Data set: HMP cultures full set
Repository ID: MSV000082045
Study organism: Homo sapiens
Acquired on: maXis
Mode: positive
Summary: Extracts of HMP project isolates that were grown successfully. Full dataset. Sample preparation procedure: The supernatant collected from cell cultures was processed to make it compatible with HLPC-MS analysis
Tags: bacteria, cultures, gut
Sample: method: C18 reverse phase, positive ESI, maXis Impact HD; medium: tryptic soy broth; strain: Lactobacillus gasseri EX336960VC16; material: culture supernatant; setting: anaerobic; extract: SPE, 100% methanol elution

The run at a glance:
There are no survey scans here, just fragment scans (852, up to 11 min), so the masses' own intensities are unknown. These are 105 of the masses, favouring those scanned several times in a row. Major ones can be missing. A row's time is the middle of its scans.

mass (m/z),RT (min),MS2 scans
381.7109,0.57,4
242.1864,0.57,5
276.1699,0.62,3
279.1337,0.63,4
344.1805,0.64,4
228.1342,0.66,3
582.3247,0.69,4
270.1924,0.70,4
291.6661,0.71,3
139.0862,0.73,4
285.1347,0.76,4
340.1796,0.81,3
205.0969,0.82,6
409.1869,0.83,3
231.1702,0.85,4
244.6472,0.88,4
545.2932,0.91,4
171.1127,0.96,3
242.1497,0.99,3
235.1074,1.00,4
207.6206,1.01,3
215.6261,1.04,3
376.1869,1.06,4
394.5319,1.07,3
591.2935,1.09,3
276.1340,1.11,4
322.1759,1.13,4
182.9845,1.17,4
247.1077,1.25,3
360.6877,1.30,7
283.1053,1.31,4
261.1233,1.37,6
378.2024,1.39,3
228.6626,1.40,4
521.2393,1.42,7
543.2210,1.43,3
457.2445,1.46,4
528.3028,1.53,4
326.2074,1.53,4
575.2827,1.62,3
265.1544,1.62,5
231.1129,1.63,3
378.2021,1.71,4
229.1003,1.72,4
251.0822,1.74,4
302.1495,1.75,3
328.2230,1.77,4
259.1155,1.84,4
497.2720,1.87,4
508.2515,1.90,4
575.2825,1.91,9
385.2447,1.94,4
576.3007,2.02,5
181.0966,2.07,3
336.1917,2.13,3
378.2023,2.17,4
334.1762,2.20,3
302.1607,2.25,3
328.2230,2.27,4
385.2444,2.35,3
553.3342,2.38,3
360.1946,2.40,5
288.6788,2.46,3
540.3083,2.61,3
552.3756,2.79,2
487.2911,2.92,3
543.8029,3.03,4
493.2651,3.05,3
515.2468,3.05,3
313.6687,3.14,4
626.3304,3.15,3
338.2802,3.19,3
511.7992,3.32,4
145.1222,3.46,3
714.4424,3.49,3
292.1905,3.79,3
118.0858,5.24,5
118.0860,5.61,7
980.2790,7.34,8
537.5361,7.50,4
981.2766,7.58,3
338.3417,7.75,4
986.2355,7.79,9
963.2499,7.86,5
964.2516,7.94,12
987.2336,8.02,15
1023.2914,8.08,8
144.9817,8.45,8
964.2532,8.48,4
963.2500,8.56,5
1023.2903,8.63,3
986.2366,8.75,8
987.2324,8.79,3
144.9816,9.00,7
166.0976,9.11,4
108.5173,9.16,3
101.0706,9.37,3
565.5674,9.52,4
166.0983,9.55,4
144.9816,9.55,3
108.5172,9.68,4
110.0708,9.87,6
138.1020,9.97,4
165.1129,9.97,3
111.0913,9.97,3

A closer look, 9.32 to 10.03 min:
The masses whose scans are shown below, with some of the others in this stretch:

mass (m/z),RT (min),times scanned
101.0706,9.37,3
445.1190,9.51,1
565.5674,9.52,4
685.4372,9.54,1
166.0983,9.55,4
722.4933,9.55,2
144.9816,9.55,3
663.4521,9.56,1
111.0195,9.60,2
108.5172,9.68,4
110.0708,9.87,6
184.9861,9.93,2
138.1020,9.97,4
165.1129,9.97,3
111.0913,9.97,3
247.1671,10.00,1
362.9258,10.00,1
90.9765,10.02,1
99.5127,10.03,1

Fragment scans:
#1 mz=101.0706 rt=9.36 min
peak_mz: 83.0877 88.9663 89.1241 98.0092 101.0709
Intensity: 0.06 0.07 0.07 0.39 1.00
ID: Tentative composition C4H9N2O+.

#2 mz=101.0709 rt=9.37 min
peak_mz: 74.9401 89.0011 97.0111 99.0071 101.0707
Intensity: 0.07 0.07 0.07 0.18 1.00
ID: Tentative composition C4H9N2O+.

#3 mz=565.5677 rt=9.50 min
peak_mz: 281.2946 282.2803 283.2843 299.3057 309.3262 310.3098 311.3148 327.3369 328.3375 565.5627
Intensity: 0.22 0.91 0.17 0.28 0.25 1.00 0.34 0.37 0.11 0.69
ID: Likely N-[2-(hexadecanoylamino)ethyl]octadecanamide, CCCCCCCCCCCCCCCCCC(=O)NCCNC(=O)CCCCCCCCCCCCCCC or a close isomer (C36H72N2O2, [M+H]+).
Annotated peaks: 281.2946 C18H37N2+; 299.3057 C18H39N2O+; 309.3262 C20H41N2+; 310.3098 C20H40NO+; 327.3369 C20H43N2O+; 565.5627 precursor

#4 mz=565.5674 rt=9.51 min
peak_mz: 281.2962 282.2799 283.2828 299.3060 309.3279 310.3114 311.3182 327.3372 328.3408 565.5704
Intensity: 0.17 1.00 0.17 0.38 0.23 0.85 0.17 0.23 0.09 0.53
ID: Candidate ion formulas, none certain: C36H73N2O2+, score 0.38.

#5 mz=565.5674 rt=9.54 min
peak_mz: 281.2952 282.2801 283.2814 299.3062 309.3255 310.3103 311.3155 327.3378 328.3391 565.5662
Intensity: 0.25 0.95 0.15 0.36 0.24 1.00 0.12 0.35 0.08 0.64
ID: Likely N-[2-(hexadecanoylamino)ethyl]octadecanamide, CCCCCCCCCCCCCCCCCC(=O)NCCNC(=O)CCCCCCCCCCCCCCC or a close isomer (C36H72N2O2, [M+H]+). Class: Fatty Acyls.
Annotated peaks: 281.2952 C18H37N2+; 282.2801 C18H36NO+; 299.3062 C18H39N2O+; 309.3255 C20H41N2+; 310.3103 C20H40NO+; 327.3378 C20H43N2O+; 565.5662 precursor

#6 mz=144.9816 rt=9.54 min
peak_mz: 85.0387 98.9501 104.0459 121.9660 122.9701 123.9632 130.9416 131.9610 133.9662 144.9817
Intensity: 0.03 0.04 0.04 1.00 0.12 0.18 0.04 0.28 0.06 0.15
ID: Likely inorganic or metal-containing ion.

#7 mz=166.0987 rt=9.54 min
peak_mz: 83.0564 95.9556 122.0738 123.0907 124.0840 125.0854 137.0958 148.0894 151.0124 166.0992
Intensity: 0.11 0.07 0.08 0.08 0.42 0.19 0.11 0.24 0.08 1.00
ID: Unknown.

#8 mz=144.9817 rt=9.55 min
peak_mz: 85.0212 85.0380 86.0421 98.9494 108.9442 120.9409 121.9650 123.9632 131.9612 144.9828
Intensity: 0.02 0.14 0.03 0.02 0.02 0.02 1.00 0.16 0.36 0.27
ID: Likely inorganic or metal-containing ion.

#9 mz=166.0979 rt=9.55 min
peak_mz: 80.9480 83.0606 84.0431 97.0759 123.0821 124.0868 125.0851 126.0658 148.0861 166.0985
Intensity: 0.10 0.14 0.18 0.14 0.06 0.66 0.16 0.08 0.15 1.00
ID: Neutral losses: H2O to 148.0861, C2H2O to 124.0868. Candidate ion formulas, none certain: C8H12N3O+, score 0.83. If right, neutral C8H11N3O, [M+H]+. Under C8H12N3O+: peaks explained: 148.0861 C8H10N3+, 126.0658 C5H8N3O+, 124.0868 C6H10N3+, 97.0759 C5H9N2+, 84.0431 C4H6NO+, 83.0606 C4H7N2+.

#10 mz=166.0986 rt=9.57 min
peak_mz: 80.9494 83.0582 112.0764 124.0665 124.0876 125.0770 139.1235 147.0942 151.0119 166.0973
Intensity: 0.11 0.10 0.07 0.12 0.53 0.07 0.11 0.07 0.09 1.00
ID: Tentative composition C8H12N3O+. A better scan would help confirm this.

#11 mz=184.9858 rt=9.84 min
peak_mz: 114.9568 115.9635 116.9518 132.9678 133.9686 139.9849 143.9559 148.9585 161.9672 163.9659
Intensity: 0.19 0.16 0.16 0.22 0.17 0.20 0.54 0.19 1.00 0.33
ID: Likely inorganic or metal-containing ion. A better scan would help confirm this.

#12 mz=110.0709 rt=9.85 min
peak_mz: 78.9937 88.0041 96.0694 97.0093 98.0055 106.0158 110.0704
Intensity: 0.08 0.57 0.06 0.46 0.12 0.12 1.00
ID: Composition C5H8N3+; not identified further. A better scan would help confirm this.

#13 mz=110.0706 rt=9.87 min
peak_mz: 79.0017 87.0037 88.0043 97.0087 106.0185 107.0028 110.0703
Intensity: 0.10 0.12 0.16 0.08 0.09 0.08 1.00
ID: Composition C5H8N3+; not identified further. A better scan would help confirm this.

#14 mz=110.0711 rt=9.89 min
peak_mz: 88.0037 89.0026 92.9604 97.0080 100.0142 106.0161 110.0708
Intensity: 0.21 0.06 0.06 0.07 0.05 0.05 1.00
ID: Tentative composition C5H8N3+. A better scan would help confirm this.

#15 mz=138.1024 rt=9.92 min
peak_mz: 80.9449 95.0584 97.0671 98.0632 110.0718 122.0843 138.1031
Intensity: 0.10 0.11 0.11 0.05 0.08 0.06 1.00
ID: Composition C7H12N3+; not identified further. A better scan would help confirm this.

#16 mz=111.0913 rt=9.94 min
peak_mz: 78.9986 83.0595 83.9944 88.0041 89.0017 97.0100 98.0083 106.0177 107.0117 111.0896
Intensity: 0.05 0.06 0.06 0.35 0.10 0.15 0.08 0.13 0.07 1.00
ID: Neutral losses: C2H4 to 83.0595.

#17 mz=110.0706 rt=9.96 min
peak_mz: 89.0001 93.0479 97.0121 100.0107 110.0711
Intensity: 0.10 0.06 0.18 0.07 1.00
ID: Tentative composition C5H8N3+.

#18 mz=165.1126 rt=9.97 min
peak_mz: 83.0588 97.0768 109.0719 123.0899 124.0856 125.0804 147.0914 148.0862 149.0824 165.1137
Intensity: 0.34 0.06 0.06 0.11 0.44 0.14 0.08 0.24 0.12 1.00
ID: Composition C8H13N4+; not identified further. A better scan would help confirm this.
Annotated peaks: 97.0768 C5H9N2+; 124.0856 C6H10N3+; 148.0862 C8H10N3+; 149.0824 C7H9N4+; 165.1137 precursor

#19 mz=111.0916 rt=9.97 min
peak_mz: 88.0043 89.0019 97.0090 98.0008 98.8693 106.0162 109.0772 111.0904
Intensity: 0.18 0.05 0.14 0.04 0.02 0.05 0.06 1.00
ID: Composition C6H11N2+; not identified further. A better scan would help confirm this.

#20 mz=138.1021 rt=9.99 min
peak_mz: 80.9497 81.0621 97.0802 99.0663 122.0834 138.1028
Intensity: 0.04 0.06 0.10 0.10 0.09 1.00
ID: Ion C7H12N3+, likely [M+H]+ of C7H11N3; structure open.

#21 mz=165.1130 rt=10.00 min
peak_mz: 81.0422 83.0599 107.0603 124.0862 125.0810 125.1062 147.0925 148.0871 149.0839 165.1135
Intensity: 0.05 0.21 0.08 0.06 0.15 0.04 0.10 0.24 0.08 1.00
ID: Composition C8H13N4+; not identified further. A better scan would help confirm this.
Annotated peaks: 83.0599 C4H7N2+; 107.0603 C6H7N2+; 124.0862 C6H10N3+; 125.0810 C5H9N4+; 125.1062 C7H13N2+; 148.0871 C8H10N3+; 165.1135 precursor

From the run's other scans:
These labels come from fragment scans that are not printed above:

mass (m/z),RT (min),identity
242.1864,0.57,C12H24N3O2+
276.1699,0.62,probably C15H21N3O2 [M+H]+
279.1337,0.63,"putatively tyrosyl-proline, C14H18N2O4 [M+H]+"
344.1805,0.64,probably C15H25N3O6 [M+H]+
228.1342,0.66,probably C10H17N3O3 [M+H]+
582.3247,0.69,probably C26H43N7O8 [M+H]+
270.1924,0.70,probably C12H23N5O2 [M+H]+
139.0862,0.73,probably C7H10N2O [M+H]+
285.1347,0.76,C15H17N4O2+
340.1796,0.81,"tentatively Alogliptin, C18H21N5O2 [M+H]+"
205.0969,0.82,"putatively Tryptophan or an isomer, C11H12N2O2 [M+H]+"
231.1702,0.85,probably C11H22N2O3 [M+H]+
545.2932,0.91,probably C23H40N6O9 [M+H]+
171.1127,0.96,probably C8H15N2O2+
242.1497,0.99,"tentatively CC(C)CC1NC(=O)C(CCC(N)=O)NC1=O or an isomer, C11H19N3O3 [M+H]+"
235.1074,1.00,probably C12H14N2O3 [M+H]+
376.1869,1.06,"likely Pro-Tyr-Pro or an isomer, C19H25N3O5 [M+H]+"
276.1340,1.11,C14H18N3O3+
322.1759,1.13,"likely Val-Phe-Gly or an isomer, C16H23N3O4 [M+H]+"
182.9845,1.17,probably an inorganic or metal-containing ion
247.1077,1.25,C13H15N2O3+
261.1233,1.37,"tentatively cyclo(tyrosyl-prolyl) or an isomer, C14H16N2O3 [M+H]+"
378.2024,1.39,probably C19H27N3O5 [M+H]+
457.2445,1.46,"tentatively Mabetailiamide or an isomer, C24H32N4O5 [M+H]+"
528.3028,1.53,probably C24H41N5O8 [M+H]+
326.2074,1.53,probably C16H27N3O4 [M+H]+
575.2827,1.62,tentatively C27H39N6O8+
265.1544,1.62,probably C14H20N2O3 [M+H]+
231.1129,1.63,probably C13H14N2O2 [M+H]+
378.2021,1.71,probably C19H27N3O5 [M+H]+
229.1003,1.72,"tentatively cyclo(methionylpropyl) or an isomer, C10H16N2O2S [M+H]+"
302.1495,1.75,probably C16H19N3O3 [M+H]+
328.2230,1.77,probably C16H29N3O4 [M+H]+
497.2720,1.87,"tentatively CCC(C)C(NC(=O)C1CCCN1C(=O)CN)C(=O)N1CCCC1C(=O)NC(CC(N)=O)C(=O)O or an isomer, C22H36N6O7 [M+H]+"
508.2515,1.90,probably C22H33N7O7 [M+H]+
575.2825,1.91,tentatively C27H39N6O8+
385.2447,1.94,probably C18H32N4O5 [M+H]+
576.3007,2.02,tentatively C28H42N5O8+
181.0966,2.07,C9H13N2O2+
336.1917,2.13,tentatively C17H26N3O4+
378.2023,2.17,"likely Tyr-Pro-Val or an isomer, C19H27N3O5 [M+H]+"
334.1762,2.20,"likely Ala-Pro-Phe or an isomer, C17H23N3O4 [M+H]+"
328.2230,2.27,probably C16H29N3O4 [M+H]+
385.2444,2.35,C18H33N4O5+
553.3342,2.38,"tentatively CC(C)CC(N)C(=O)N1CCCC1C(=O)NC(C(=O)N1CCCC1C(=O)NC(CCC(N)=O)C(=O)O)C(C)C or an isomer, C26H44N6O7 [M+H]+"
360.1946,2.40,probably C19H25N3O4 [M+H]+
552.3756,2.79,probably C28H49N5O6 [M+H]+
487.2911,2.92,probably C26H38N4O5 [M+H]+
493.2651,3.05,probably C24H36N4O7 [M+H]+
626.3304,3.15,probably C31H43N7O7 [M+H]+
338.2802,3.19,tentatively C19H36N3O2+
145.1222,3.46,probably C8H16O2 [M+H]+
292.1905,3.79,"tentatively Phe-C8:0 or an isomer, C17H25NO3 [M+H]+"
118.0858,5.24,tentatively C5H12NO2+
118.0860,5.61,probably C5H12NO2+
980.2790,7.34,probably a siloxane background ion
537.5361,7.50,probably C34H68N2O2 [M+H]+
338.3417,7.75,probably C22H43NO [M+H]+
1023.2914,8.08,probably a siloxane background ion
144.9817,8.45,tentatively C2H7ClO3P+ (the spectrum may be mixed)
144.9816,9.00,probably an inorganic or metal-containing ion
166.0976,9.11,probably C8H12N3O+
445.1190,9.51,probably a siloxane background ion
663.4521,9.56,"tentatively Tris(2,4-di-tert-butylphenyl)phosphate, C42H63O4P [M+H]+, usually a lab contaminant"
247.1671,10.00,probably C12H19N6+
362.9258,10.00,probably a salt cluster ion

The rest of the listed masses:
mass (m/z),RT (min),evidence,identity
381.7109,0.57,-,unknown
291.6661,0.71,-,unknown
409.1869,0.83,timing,probably [2M+H]+ of the molecule that gives 205.0969 (putatively Tryptophan or an isomer)
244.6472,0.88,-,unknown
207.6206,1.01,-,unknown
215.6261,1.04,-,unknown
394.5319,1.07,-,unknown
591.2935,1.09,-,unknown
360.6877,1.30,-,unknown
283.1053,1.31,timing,probably [M+Na]+ of the molecule that gives 261.1233 (tentatively cyclo(tyrosyl-prolyl) or an isomer)
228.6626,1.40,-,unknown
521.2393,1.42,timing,probably [2M+H]+ of the molecule that gives 261.1233 (tentatively cyclo(tyrosyl-prolyl) or an isomer)
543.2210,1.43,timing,probably [2M+Na]+ of the molecule that gives 261.1233 (tentatively cyclo(tyrosyl-prolyl) or an isomer)
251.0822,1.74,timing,probably [M+Na]+ of the molecule that gives 229.1003 (tentatively cyclo(methionylpropyl) or an isomer)
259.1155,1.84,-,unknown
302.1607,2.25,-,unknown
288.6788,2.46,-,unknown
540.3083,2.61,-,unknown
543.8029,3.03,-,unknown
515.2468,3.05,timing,probably [M+Na]+ of the molecule that gives 493.2651 (C24H36N4O7)
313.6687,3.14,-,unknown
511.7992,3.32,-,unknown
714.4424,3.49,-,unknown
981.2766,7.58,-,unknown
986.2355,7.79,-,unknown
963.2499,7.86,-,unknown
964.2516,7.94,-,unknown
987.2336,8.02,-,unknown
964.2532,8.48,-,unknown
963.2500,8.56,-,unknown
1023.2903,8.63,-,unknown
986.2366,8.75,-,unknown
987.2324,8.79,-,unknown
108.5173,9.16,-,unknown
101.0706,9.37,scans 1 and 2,tentatively C4H9N2O+
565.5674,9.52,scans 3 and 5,"likely N-[2-(hexadecanoylamino)ethyl]octadecanamide or an isomer, C36H72N2O2 [M+H]+, usually a lab contaminant"
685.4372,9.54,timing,"probably [M+Na]+ of the molecule that gives 663.4521 (tentatively Tris(2,4-di-tert-butylphenyl)phosphate), usually a lab contaminant"
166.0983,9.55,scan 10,tentatively C8H12N3O+
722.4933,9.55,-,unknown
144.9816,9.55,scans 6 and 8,probably an inorganic or metal-containing ion
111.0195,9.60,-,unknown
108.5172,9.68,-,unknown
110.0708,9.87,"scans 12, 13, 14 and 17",probably C5H8N3+
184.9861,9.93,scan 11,probably an inorganic or metal-containing ion
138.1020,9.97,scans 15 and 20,probably C7H11N3 [M+H]+
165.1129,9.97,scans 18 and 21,probably C8H13N4+
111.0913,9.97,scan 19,probably C6H11N2+
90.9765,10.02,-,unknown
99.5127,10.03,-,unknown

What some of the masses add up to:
- At 0.82 min, 2 masses probably come from one molecule, putatively Tryptophan or an isomer (C11H12N2O2): 205.0969 [M+H]+ and 409.1869 [2M+H]+.
- At 1.37 min, 4 masses probably come from one molecule, tentatively cyclo(tyrosyl-prolyl) or an isomer (C14H16N2O3): 261.1233 [M+H]+, 283.1053 [M+Na]+, 521.2393 [2M+H]+ and 543.2210 [2M+Na]+.
- At 1.72 min, 2 masses probably come from one molecule, tentatively cyclo(methionylpropyl) or an isomer (C10H16N2O2S): 229.1003 [M+H]+ and 251.0822 [M+Na]+.
- At 3.05 min, 2 masses probably come from one molecule, C24H36N4O7: 493.2651 [M+H]+ and 515.2468 [M+Na]+.
- At 9.56 min, 2 masses probably come from one molecule, tentatively Tris(2,4-di-tert-butylphenyl)phosphate (C42H63O4P), usually a lab contaminant: 663.4521 [M+H]+ and 685.4372 [M+Na]+.